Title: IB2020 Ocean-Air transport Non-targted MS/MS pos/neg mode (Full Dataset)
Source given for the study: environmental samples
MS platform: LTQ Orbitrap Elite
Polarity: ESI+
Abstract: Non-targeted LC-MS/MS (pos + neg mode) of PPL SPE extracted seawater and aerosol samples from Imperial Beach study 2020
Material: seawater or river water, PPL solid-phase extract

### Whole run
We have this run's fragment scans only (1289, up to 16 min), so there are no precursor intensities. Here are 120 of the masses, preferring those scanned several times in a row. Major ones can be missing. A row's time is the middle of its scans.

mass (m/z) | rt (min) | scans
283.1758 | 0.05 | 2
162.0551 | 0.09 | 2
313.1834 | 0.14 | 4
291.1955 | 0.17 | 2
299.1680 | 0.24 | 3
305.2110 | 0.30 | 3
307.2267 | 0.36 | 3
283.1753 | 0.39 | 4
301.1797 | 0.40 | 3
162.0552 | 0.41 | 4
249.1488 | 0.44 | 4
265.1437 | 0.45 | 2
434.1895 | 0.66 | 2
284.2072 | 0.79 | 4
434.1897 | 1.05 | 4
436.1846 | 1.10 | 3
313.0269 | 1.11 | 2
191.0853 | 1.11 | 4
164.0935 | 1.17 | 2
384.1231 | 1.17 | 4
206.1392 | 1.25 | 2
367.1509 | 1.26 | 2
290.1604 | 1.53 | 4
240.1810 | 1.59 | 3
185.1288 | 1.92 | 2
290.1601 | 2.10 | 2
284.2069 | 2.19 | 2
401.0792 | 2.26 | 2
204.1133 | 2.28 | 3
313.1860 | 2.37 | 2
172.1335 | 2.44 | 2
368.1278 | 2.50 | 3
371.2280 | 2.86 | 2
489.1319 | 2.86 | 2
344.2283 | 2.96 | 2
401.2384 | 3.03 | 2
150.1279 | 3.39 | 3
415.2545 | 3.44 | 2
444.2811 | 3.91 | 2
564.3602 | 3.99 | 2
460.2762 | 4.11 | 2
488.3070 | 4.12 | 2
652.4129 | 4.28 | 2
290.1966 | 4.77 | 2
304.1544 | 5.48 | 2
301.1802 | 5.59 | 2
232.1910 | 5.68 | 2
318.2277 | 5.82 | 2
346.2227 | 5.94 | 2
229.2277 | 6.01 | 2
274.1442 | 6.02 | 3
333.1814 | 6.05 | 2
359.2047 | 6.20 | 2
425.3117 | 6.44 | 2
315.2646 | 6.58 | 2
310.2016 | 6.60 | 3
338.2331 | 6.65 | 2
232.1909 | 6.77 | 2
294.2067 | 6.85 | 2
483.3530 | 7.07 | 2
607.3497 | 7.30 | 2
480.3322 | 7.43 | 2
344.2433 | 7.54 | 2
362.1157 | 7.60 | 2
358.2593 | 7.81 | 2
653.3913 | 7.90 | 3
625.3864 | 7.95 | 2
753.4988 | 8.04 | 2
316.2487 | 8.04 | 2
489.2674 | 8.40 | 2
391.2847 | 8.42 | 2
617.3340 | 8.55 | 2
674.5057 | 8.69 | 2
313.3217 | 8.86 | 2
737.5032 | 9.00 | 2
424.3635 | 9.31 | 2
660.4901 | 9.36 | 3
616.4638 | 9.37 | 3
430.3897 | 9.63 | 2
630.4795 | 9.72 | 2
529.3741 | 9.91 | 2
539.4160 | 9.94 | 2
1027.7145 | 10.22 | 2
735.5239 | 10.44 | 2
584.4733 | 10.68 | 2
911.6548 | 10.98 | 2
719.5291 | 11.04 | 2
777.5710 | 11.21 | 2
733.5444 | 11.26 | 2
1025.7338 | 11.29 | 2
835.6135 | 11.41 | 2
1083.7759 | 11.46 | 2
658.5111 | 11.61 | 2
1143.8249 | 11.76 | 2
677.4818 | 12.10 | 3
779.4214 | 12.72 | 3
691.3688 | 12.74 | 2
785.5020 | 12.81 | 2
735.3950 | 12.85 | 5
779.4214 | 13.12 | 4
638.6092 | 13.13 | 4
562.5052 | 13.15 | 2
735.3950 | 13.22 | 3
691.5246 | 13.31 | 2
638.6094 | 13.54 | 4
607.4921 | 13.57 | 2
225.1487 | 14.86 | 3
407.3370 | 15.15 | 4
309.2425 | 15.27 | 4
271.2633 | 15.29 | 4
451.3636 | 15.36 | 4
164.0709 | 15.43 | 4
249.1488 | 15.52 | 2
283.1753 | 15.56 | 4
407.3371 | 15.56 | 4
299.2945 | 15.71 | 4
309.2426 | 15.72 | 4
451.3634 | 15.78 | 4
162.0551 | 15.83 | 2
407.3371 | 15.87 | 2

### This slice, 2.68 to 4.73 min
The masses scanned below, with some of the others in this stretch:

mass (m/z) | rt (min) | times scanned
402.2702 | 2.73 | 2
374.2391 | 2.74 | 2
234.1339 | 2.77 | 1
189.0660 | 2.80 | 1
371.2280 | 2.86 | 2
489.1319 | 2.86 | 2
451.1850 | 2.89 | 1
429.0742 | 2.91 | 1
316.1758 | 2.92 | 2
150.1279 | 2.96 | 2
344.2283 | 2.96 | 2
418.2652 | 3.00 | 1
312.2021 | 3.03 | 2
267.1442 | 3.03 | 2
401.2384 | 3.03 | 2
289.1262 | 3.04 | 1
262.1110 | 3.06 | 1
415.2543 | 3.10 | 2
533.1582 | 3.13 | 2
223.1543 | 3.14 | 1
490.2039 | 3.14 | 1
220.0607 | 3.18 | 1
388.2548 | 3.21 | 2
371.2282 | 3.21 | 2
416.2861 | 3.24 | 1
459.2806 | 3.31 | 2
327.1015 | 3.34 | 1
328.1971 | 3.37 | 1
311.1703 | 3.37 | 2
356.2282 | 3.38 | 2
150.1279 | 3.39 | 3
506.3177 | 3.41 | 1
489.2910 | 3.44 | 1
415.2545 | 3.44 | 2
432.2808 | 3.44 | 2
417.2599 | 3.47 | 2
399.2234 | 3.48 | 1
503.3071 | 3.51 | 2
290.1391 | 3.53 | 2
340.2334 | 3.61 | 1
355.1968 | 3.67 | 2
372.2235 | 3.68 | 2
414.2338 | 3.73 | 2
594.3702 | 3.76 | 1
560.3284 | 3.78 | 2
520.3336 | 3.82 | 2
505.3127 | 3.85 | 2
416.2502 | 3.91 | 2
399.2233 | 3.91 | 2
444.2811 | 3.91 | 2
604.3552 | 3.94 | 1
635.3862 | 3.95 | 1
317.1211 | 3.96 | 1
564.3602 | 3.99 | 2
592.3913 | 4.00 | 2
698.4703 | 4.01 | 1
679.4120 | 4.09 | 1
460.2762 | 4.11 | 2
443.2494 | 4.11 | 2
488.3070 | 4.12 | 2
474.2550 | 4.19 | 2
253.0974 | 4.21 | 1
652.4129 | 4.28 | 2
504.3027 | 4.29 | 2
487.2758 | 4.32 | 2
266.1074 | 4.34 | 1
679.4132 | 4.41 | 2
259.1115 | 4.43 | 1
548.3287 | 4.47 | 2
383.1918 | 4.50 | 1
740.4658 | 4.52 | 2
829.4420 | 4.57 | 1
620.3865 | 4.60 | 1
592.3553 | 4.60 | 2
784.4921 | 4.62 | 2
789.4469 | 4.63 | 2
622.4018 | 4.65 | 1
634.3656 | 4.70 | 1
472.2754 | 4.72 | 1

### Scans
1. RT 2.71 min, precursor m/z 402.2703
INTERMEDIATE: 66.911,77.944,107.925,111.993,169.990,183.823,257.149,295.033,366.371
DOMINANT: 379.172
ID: Tentative composition C17H40NO9+. A better scan would help confirm this.

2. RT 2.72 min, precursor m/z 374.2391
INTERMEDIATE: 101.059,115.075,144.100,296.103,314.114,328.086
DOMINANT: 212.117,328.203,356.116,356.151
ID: The ion is C15H36NO9+. A better scan would help confirm this.

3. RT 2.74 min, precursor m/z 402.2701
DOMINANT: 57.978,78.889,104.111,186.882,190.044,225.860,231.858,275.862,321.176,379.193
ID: Tentative composition C17H40NO9+. A better scan would help confirm this.

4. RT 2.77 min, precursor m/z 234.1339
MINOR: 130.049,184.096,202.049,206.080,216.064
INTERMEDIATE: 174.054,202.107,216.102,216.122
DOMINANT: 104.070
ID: C10H20NO5+; most likely C10H19NO5 as [M+H]+. No structure assigned. (p = 0.96). Likely class: Carboxylic acids and derivatives.
Assigned peaks: 104.070 C4H10NO2+ | 130.049 C5H8NO3+ | 184.096 C9H14NO3+ | 202.107 C9H16NO4+ loss of CH4O | 216.122 C10H18NO4+ loss of H2O

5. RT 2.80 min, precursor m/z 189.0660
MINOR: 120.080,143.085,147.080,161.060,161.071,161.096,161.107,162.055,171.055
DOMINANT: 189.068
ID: Mass differences fit H2O to 171.055, HCN to 162.055, CO to 161.071.

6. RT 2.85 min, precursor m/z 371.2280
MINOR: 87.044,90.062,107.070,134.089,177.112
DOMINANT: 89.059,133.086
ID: Tentatively Octaethylene glycol, OCCOCCOCCOCCOCCOCCOCCOCCO (C16H34O9, [M+H]+). (p = 0.57). Likely class: Organooxygen compounds.
Chance of each structure for C16H34O9 [M+H]+: Octaethylene glycol, OCCOCCOCCOCCOCCOCCOCCOCCO, p=0.57 | something else, p=0.43
Assigned peaks: 87.044 C4H7O2+ | 89.059 C4H9O2+ | 107.070 C4H11O3+ | 133.086 C6H13O3+ | 177.112 C8H17O4+

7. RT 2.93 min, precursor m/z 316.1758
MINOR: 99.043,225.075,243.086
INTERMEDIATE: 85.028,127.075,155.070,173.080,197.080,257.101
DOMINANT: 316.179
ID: [M+H]+ of CAR 8:2;O2, C15H25NO6 (rule-based lipid annotation).
Assigned peaks: 85.028 C4H5O2+ | 99.043 C5H7O2+ | 127.075 C7H11O2+ | 155.070 C8H11O3+ | 173.080 C8H13O4+ | 197.080 C10H13O4+ | 243.086 C11H15O6+ loss of C4H11N | 257.101 C12H17O6+ loss of C3H9N

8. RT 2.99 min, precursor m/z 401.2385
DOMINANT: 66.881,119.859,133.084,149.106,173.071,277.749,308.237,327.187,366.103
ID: The ion is C17H37O10+. A better scan would help confirm this.

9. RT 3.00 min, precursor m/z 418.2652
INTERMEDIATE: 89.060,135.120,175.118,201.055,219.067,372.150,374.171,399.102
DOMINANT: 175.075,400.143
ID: The ion is C17H40NO10+. A better scan would help confirm this.

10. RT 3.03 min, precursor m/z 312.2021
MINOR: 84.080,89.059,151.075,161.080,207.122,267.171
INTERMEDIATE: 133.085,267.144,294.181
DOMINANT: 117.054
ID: C13H30NO7+; most likely C13H26O7 as [M+NH4]+. No structure assigned. (p = 0.88).
Chance of each structure for C13H26O7 [M+NH4]+: CCOCCOCCOCCOCCOCC(=O)OC, p=0.08 | CCOC(=O)CCOCCOCCOCCOCCO, p=0.07 | something else, p=0.85
Assigned peaks: 89.059 C4H9O2+ | 117.054 C5H9O3+ | 133.085 C6H13O3+ | 151.075 C9H11O2+ | 161.080 C7H13O4+ | 207.122 C9H19O5+

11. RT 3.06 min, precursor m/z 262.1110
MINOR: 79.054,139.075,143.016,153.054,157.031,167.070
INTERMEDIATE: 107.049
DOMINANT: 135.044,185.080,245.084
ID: The ion is C11H20NO4S+. (p = 0.94).
Assigned peaks: 79.054 C6H7+ | 107.049 C7H7O+ | 135.044 C8H7O2+ | 139.075 C8H11O2+ | 143.016 C6H7O2S+ | 153.054 C8H9O3+ | 157.031 C7H9O2S+ | 167.070 C9H11O3+ | 185.080 C9H13O4+ loss of C2H7NS | 245.084 C11H17O4S+ loss of NH3

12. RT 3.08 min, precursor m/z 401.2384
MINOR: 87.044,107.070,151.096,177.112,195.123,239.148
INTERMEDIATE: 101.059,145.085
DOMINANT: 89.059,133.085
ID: C17H37O10+; most likely C17H36O10 as [M+H]+. No structure assigned. (p = 0.97).
Chance of each structure for C17H36O10 [M+H]+: OCCOCCOCCOCCOCC(O)COCCOCCOCCO (in silico), p=0.08 | OCCOCCOCCOCCOCC(CO)OCCOCCOCCO (in silico), p=0.03 | something else, p=0.89
Assigned peaks: 87.044 C4H7O2+ | 89.059 C4H9O2+ | 101.059 C5H9O2+ | 107.070 C4H11O3+ | 133.085 C6H13O3+ | 145.085 C7H13O3+ | 177.112 C8H17O4+ | 195.123 C8H19O5+ | 239.148 C10H23O6+

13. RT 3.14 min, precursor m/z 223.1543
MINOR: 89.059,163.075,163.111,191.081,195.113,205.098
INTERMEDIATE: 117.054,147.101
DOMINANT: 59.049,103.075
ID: C10H23O5+; most likely C10H22O5 as [M+H]+. No structure assigned. (p = 0.97). Likely class: Organooxygen compounds.
Chance of each structure for C10H22O5 [M+H]+: Tetraglyme, COCCOCCOCCOCCOC, p=0.19 | 1-[2-[2-(2-methoxyethoxy)ethoxy]ethoxy]propan-2-ol, COCCOCCOCCOCC(C)O, p=0.08 | something else, p=0.73
Assigned peaks: 59.049 C3H7O+ | 89.059 C4H9O2+ | 103.075 C5H11O2+ | 117.054 C5H9O3+ | 147.101 C7H15O3+ loss of C3H8O2

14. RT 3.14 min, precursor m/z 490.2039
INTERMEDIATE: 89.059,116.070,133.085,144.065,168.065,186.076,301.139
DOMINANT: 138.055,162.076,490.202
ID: C20H32N3O11+; most likely C20H31N3O11 as [M+H]+. No structure assigned. (p = 0.85).
Chance of each structure for C20H31N3O11 [M+H]+: COC(=O)CCC(NC(=O)C(C)NC(=O)C(C)OC1C(O)C2COC(O2)C1NC(C)=O)C(=O)O (in silico), p=0.13 | something else, p=0.87
Assigned peaks: 89.059 C4H9O2+ | 116.070 C5H10NO2+ | 133.085 C6H13O3+ | 138.055 C7H8NO2+ | 144.065 C6H10NO3+ | 162.076 C6H12NO4+ | 168.065 C8H10NO3+ | 186.076 C8H12NO4+ | 301.139 C13H21N2O6+ | 490.202 C20H32N3O11+ precursor

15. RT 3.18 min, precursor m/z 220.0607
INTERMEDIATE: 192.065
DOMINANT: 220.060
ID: Tentatively 4-hydroxy-8-methoxyquinoline-2-carboxylic acid, COc1cccc2c(O)cc(C(=O)O)nc12 (C11H9NO4, [M+H]+). (p = 0.55). Likely class: Quinolines and derivatives.
Chance of each structure for C11H9NO4 [M+H]+: 4-hydroxy-8-methoxyquinoline-2-carboxylic acid, COc1cccc2c(O)cc(C(=O)O)nc12, p=0.55 | something else, p=0.45
Assigned peaks: 192.065 C10H10NO3+ loss of CO | 220.060 C11H10NO4+ precursor

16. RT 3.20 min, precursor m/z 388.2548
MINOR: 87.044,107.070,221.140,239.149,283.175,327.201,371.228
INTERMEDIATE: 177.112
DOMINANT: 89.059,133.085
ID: Likely Octaethylene glycol, OCCOCCOCCOCCOCCOCCOCCOCCO (C16H34O9, [M+NH4]+). (p = 0.89). Likely class: Organooxygen compounds.
Chance of each structure for C16H34O9 [M+NH4]+: Octaethylene glycol, OCCOCCOCCOCCOCCOCCOCCOCCO, p=0.89 | something else, p=0.11
Assigned peaks: 89.059 C4H9O2+ | 107.070 C4H11O3+ | 133.085 C6H13O3+ | 177.112 C8H17O4+ | 283.175 C12H27O7+ | 327.201 C14H31O8+ loss of C2H7NO

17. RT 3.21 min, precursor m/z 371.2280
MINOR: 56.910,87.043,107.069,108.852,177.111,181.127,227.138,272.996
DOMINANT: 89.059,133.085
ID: Appears at about the same time as scan 16, and together they fit one molecule, C16H34O9, as [M+NH4]+ there and [M+H]+ here. Tentatively Octaethylene glycol, OCCOCCOCCOCCOCCOCCOCCOCCO (C16H34O9, [M+H]+). (p = 0.57). Likely class: Organooxygen compounds.
Chance of each structure for C16H34O9 [M+H]+: Octaethylene glycol, OCCOCCOCCOCCOCCOCCOCCOCCO, p=0.57 | something else, p=0.43
Assigned peaks: 87.043 C4H7O2+ | 89.059 C4H9O2+ | 107.069 C4H11O3+ | 133.085 C6H13O3+ | 177.111 C8H17O4+

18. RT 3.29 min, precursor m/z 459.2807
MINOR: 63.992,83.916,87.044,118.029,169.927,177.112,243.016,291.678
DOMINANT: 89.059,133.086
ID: Tentatively decaethylene glycol, OCCOCCOCCOCCOCCOCCOCCOCCOCCOCCO (C20H42O11, [M+H]+). (p = 0.70). Likely class: Organooxygen compounds.
Chance of each structure for C20H42O11 [M+H]+: decaethylene glycol, OCCOCCOCCOCCOCCOCCOCCOCCOCCOCCO, p=0.70 | something else, p=0.30
Assigned peaks: 87.044 C4H7O2+ | 89.059 C4H9O2+ | 133.086 C6H13O3+ | 177.112 C8H17O4+

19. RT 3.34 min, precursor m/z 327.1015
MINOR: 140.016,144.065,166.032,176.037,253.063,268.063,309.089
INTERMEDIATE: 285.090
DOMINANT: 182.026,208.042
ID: C14H19N2O5S+; most likely C14H18N2O5S as [M+H]+. No structure assigned. (p = 0.99). Likely class: Carboxylic acids and derivatives.
Chance of each structure for C14H18N2O5S [M+H]+: COC(=O)C(CSc1cc(NC(C)=O)ccc1O)NC(C)=O (in silico), p=0.22 | something else, p=0.78
Assigned peaks: 140.016 C6H6NOS+ | 144.065 C6H10NO3+ | 166.032 C8H8NOS+ | 176.037 C6H10NO3S+ | 182.026 C8H8NO2S+ | 208.042 C10H10NO2S+ | 253.063 C11H13N2O3S+ loss of C3H6O2 | 268.063 C12H14NO4S+ loss of C2H5NO | 285.090 C12H17N2O4S+ loss of C2H2O | 309.089 C14H17N2O4S+ loss of H2O

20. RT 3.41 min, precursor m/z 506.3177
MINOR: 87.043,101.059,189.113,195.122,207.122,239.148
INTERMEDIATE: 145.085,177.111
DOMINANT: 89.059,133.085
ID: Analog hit: undecaethylene glycol | OCCOCCOCCOCCOCCOCCOCCOCCOCCOCCOCCO | [M+NH4]+ | delta -14.0157 | -CH2. So [M+NH4]+ of C21H44O12. The link is tentative.
Assigned peaks: 87.043 C4H7O2+ | 89.059 C4H9O2+ | 133.085 C6H13O3+ | 177.111 C8H17O4+ | 207.122 C9H19O5+

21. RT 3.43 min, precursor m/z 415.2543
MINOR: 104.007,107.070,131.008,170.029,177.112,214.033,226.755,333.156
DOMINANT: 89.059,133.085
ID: Likely Nonaethylene glycol, OCCOCCOCCOCCOCCOCCOCCOCCOCCO (C18H38O10, [M+H]+). (p = 0.90). Likely class: Organooxygen compounds. A better scan would help confirm this.
Chance of each structure for C18H38O10 [M+H]+: Nonaethylene glycol, OCCOCCOCCOCCOCCOCCOCCOCCOCCO, p=0.90 | something else, p=0.10
Assigned peaks: 89.059 C4H9O2+ | 107.070 C4H11O3+ | 133.085 C6H13O3+

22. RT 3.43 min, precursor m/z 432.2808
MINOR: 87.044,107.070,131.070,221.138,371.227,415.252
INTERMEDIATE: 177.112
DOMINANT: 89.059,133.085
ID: Comes out with scan 21, and together they fit one molecule, C18H38O10, as [M+H]+ there and [M+NH4]+ here. Likely Nonaethylene glycol, OCCOCCOCCOCCOCCOCCOCCOCCOCCO (C18H38O10, [M+NH4]+). (p = 0.87). Likely class: Organooxygen compounds.
Chance of each structure for C18H38O10 [M+NH4]+: Nonaethylene glycol, OCCOCCOCCOCCOCCOCCOCCOCCOCCO, p=0.87 | something else, p=0.13
Assigned peaks: 87.044 C4H7O2+ | 89.059 C4H9O2+ | 107.070 C4H11O3+ | 133.085 C6H13O3+ | 177.112 C8H17O4+

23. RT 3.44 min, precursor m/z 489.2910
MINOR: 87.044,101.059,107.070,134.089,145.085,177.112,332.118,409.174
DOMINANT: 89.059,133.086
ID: Comes out with scan 20, and the two masses fit one molecule, C21H44O12, as [M+NH4]+ there and [M+H]+ here. The ion is then C21H45O12+.
Chance of each structure for C21H44O12 [M+H]+: OCCOCCOCCOCCOCCOCCOCC(O)COCCOCCOCCO (in silico), p=0.06 | OCCOCCOCCOCCOCCOCC(O)COCCOCCOCCOCCO (in silico), p=0.04 | something else, p=0.90
Assigned peaks: 87.044 C4H7O2+ | 89.059 C4H9O2+ | 101.059 C5H9O2+ | 107.070 C4H11O3+ | 133.086 C6H13O3+ | 145.085 C7H13O3+ | 177.112 C8H17O4+

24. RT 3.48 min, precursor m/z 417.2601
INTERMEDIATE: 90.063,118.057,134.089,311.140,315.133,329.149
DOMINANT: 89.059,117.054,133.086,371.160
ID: Fragments with one fitting formula: 133.086 C6H13O3+, 117.054 C5H9O3+, 89.059 C4H9O2+.

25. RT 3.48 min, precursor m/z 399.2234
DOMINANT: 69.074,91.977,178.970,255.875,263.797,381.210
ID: The ion is C17H35O10+. A better scan would help confirm this.

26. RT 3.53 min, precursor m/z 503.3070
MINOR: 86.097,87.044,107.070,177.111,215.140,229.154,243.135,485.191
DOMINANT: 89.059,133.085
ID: Best structure, with high confidence: undecaethylene glycol, OCCOCCOCCOCCOCCOCCOCCOCCOCCOCCOCCO (C22H46O12, [M+H]+). (p = 0.93). Likely class: Organooxygen compounds. A better scan would help confirm this.
Chance of each structure for C22H46O12 [M+H]+: undecaethylene glycol, OCCOCCOCCOCCOCCOCCOCCOCCOCCOCCOCCO, p=0.93 | something else, p=0.07
Assigned peaks: 87.044 C4H7O2+ | 89.059 C4H9O2+ | 107.070 C4H11O3+ | 133.085 C6H13O3+ | 177.111 C8H17O4+

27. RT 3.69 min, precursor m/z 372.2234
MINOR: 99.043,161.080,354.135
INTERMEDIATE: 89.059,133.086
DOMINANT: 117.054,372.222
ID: Likely COC(=O)COCCOCCOCCOCCOCCOCCO (C15H30O9, [M+NH4]+). (p = 0.72). Likely class: Carboxylic acids and derivatives.
Chance of each structure for C15H30O9 [M+NH4]+: COC(=O)COCCOCCOCCOCCOCCOCCO, p=0.72 | O=C(O)CCOCCOCCOCCOCCOCCOCCO, p=0.05 | something else, p=0.23
Assigned peaks: 89.059 C4H9O2+ | 99.043 C5H7O2+ | 117.054 C5H9O3+ | 133.086 C6H13O3+ | 161.080 C7H13O4+ | 372.222 C15H34NO9+ precursor

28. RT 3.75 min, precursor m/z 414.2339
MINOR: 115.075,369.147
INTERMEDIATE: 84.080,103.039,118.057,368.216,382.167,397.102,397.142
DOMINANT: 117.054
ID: The ion is C17H36NO10+. A better scan would help confirm this.

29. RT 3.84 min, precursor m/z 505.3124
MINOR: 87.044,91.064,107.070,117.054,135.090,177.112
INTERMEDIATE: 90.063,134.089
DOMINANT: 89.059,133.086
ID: Likely undecaethylene glycol, OCCOCCOCCOCCOCCOCCOCCOCCOCCOCCOCCO (C22H46O12, [M+H]+). What was isolated is the M+2 isotope of that ion. (p = 0.72)

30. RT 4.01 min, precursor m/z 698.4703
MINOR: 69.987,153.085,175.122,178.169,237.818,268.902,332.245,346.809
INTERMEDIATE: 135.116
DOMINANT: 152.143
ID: Fragments with one fitting formula: 152.143 C10H18N+, 135.116 C10H15+.

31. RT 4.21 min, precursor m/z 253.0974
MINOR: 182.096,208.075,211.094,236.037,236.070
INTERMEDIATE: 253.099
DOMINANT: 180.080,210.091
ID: Tentatively Oxcarbazepine, NC(=O)N1c2ccccc2CC(=O)c2ccccc21 (C15H12N2O2, [M+H]+). (p = 0.61). Likely class: Benzazepines.
Chance of each structure for C15H12N2O2 [M+H]+: Oxcarbazepine, NC(=O)N1c2ccccc2CC(=O)c2ccccc21, p=0.61 | Carbamazepine-10,11-epoxide, NC(=O)N1c2ccccc2C2OC2c2ccccc21, p=0.19 | something else, p=0.20
Assigned peaks: 180.080 C13H10N+ loss of C2H3NO2 | 182.096 C13H12N+ loss of C2HNO2 | 208.075 C14H10NO+ loss of CH3NO | 210.091 C14H12NO+ loss of HNCO | 236.070 C15H10NO2+ loss of NH3

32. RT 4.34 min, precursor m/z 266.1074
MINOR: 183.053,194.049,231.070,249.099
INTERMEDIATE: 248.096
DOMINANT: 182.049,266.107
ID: Likely CSc1nc(NCC=C(C)CO)c2[nH]cnc2n1 (C11H15N5OS, [M+H]+). (p = 0.80). Likely class: Imidazopyrimidines.
Chance of each structure for C11H15N5OS [M+H]+: CSc1nc(NCC=C(C)CO)c2[nH]cnc2n1, p=0.80 | something else, p=0.20
Assigned peaks: 182.049 C6H8N5S+ loss of C5H8O | 231.070 C11H11N4S+ loss of H2O + NH3 | 248.096 C11H14N5S+ loss of H2O | 266.107 C11H16N5OS+ precursor

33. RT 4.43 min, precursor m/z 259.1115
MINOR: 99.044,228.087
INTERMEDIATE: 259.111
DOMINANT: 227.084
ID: Tentatively COC(=O)CCCCC1SCC2NC(=O)NC21 (C11H18N2O3S, [M+H]+). (p = 0.64). Likely class: Biotin and derivatives.
Chance of each structure for C11H18N2O3S [M+H]+: COC(=O)CCCCC1SCC2NC(=O)NC21, p=0.64 | something else, p=0.36
Assigned peaks: 227.084 C10H15N2O2S+ loss of CH4O | 259.111 C11H19N2O3S+ precursor

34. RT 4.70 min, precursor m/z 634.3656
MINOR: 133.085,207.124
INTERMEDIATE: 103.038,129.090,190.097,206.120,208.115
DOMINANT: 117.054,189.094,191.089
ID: C27H56NO15+; most likely C27H52O15 as [M+NH4]+. No structure assigned. (p = 0.92). Likely class: Carboxylic acids and derivatives. A better scan would help confirm this.
Chance of each structure for C27H52O15 [M+NH4]+: COC(=O)COCCOCCOCCOCCOCCOCCOCCOCCOCCOCCOCCOC(C)=O, p=0.16 | COC(=O)CCOCCOCCOCCOCCOCCOCCOCCOCCOCCOCCOCC(=O)OC, p=0.13 | CCOC(=O)COCCOCCOCCOCCOCCOCCOCCOCCOCCOCCOCC(=O)OC (in silico), p=0.11 | something else, p=0.60
Assigned peaks: 103.038 C4H7O3+ | 117.054 C5H9O3+ | 129.090 C7H13O2+ | 133.085 C6H13O3+ | 207.124 C12H17NO2+•

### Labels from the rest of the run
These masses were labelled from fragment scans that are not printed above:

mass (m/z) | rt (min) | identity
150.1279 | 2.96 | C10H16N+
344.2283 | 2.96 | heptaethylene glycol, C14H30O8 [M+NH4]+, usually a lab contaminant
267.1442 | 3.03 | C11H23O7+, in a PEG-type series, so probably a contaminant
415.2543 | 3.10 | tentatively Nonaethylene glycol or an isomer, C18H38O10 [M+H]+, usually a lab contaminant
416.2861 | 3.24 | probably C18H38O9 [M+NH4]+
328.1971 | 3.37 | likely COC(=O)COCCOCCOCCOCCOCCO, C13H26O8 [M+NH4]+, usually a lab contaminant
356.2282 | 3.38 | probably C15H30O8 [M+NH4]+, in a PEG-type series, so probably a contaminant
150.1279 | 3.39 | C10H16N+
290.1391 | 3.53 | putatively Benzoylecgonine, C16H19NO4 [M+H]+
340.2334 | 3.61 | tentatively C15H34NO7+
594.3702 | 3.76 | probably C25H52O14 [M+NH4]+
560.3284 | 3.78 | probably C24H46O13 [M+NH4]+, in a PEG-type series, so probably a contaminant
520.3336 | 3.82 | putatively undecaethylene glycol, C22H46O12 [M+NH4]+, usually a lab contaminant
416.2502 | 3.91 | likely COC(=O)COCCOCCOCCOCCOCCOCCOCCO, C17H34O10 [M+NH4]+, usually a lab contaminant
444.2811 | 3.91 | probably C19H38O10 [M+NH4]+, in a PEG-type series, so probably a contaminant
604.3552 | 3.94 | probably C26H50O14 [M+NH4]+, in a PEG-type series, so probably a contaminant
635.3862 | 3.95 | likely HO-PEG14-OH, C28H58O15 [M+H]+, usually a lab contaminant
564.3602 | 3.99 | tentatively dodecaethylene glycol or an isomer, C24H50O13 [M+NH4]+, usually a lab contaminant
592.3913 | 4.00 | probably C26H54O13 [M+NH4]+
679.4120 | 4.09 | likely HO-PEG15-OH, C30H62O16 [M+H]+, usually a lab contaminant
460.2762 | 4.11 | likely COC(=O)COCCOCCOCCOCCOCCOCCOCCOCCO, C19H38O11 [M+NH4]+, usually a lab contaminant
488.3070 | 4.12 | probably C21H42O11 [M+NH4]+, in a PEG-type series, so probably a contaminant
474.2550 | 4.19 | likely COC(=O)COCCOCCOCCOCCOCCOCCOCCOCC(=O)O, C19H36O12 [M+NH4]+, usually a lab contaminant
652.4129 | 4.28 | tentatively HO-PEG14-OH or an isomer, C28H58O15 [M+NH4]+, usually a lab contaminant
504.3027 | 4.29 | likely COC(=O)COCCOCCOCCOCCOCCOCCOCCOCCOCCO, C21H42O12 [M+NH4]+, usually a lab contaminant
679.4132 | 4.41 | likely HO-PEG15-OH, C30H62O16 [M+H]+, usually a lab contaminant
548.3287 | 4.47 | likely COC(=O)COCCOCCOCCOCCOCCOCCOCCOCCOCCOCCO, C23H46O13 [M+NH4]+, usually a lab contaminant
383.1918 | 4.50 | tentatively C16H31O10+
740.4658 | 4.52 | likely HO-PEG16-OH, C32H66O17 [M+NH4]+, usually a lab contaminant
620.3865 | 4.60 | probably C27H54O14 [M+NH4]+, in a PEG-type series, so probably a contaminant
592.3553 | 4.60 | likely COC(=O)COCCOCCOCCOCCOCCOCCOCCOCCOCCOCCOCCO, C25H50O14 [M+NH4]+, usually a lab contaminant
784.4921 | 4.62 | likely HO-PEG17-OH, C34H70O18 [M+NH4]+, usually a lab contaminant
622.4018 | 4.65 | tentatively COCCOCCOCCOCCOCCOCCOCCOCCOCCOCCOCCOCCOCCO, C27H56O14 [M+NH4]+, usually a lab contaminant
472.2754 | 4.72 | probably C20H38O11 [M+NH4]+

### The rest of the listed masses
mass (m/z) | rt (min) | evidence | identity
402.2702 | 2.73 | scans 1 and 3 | tentatively C17H40NO9+
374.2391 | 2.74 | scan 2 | probably C15H36NO9+
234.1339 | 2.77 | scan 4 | probably C10H19NO5 [M+H]+
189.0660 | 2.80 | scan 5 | unlabelled
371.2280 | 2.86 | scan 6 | tentatively Octaethylene glycol, C16H34O9 [M+H]+, usually a lab contaminant
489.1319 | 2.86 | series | probably an ethoxylated polymer, one of a series with steps of C2H4O
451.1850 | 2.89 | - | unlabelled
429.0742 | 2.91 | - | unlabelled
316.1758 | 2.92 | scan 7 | CAR 8:2;O2, C15H25NO6 [M+H]+
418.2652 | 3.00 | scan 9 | probably C17H40NO10+
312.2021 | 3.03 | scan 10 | probably C13H26O7 [M+NH4]+, in a PEG-type series, so probably a contaminant
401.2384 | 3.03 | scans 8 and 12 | probably C17H36O10 [M+H]+
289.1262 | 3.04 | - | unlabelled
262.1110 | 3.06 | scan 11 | C11H20NO4S+
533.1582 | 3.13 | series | probably an ethoxylated polymer, one of a series with steps of C2H4O
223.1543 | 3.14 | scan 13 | probably C10H22O5 [M+H]+
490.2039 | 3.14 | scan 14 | probably C20H31N3O11 [M+H]+
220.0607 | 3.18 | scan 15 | tentatively 4-hydroxy-8-methoxyquinoline-2-carboxylic acid, C11H9NO4 [M+H]+
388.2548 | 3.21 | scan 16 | likely Octaethylene glycol, C16H34O9 [M+NH4]+, usually a lab contaminant
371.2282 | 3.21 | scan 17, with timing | probably [M+H]+ of the molecule that gives 388.2548 (likely Octaethylene glycol), usually a lab contaminant
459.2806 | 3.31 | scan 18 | tentatively decaethylene glycol, C20H42O11 [M+H]+, usually a lab contaminant
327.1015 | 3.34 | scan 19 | probably C14H18N2O5S [M+H]+
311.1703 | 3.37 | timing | probably [M+H]+ of the molecule that gives 328.1971 (likely COC(=O)COCCOCCOCCOCCOCCO), usually a lab contaminant
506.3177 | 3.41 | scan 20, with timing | probably [M+NH4]+ of the molecule that gives 489.2910 (C21H44O12)
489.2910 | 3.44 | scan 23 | probably C21H44O12 [M+H]+
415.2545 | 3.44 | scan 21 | likely Nonaethylene glycol, C18H38O10 [M+H]+, usually a lab contaminant
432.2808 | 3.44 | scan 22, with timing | probably [M+NH4]+ of the molecule that gives 415.2545 (likely Nonaethylene glycol), usually a lab contaminant
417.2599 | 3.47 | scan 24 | unlabelled
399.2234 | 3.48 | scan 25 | probably C17H35O10+, in a PEG-type series, so probably a contaminant
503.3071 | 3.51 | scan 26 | likely undecaethylene glycol, C22H46O12 [M+H]+, usually a lab contaminant
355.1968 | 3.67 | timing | probably [M+H]+ of the molecule that gives 372.2235 (likely COC(=O)COCCOCCOCCOCCOCCOCCO), usually a lab contaminant
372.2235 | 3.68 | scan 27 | likely COC(=O)COCCOCCOCCOCCOCCOCCO, C15H30O9 [M+NH4]+, usually a lab contaminant
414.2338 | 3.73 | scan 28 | probably C17H36NO10+
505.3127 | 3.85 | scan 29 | perhaps an isotope peak of C22H47O12+
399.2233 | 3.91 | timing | probably [M+H]+ of the molecule that gives 416.2502 (likely COC(=O)COCCOCCOCCOCCOCCOCCOCCO), usually a lab contaminant
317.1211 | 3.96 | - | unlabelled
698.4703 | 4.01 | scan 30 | unlabelled
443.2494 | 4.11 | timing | probably [M+H]+ of the molecule that gives 460.2762 (likely COC(=O)COCCOCCOCCOCCOCCOCCOCCOCCO), usually a lab contaminant
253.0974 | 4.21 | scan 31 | tentatively Oxcarbazepine, C15H12N2O2 [M+H]+
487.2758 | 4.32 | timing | probably [M+H]+ of the molecule that gives 504.3027 (likely COC(=O)COCCOCCOCCOCCOCCOCCOCCOCCOCCO), usually a lab contaminant
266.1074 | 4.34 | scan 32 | likely CSc1nc(NCC=C(C)CO)c2[nH]cnc2n1, C11H15N5OS [M+H]+
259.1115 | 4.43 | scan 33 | tentatively COC(=O)CCCCC1SCC2NC(=O)NC21, C11H18N2O3S [M+H]+
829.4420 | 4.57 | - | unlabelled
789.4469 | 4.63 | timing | probably [M+Na]+ of the molecule that gives 784.4921 (likely HO-PEG17-OH), usually a lab contaminant
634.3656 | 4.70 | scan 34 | probably C27H52O15 [M+NH4]+

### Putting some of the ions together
- At 3.21 min, 2 masses probably come from one molecule, likely Octaethylene glycol (C16H34O9), usually a lab contaminant: 388.2548 [M+NH4]+ and 371.2282 [M+H]+.
- At 3.37 min, 2 masses probably come from one molecule, likely COC(=O)COCCOCCOCCOCCOCCO (C13H26O8), usually a lab contaminant: 328.1971 [M+NH4]+ and 311.1703 [M+H]+.
- At 3.44 min, 2 masses probably come from one molecule, C21H44O12: 489.2910 [M+H]+ and 506.3177 [M+NH4]+.
- At 3.44 min, 2 masses probably come from one molecule, likely Nonaethylene glycol (C18H38O10), usually a lab contaminant: 415.2545 [M+H]+ and 432.2808 [M+NH4]+.
- At 3.68 min, 2 masses probably come from one molecule, likely COC(=O)COCCOCCOCCOCCOCCOCCO (C15H30O9), usually a lab contaminant: 372.2235 [M+NH4]+ and 355.1968 [M+H]+.
- At 3.91 min, 2 masses probably come from one molecule, likely COC(=O)COCCOCCOCCOCCOCCOCCOCCO (C17H34O10), usually a lab contaminant: 416.2502 [M+NH4]+ and 399.2233 [M+H]+.
- At 4.11 min, 2 masses probably come from one molecule, likely COC(=O)COCCOCCOCCOCCOCCOCCOCCOCCO (C19H38O11), usually a lab contaminant: 460.2762 [M+NH4]+ and 443.2494 [M+H]+.
- At 4.29 min, 2 masses probably come from one molecule, likely COC(=O)COCCOCCOCCOCCOCCOCCOCCOCCOCCO (C21H42O12), usually a lab contaminant: 504.3027 [M+NH4]+ and 487.2758 [M+H]+.
- At 4.62 min, 2 masses probably come from one molecule, likely HO-PEG17-OH (C34H70O18), usually a lab contaminant: 784.4921 [M+NH4]+ and 789.4469 [M+Na]+.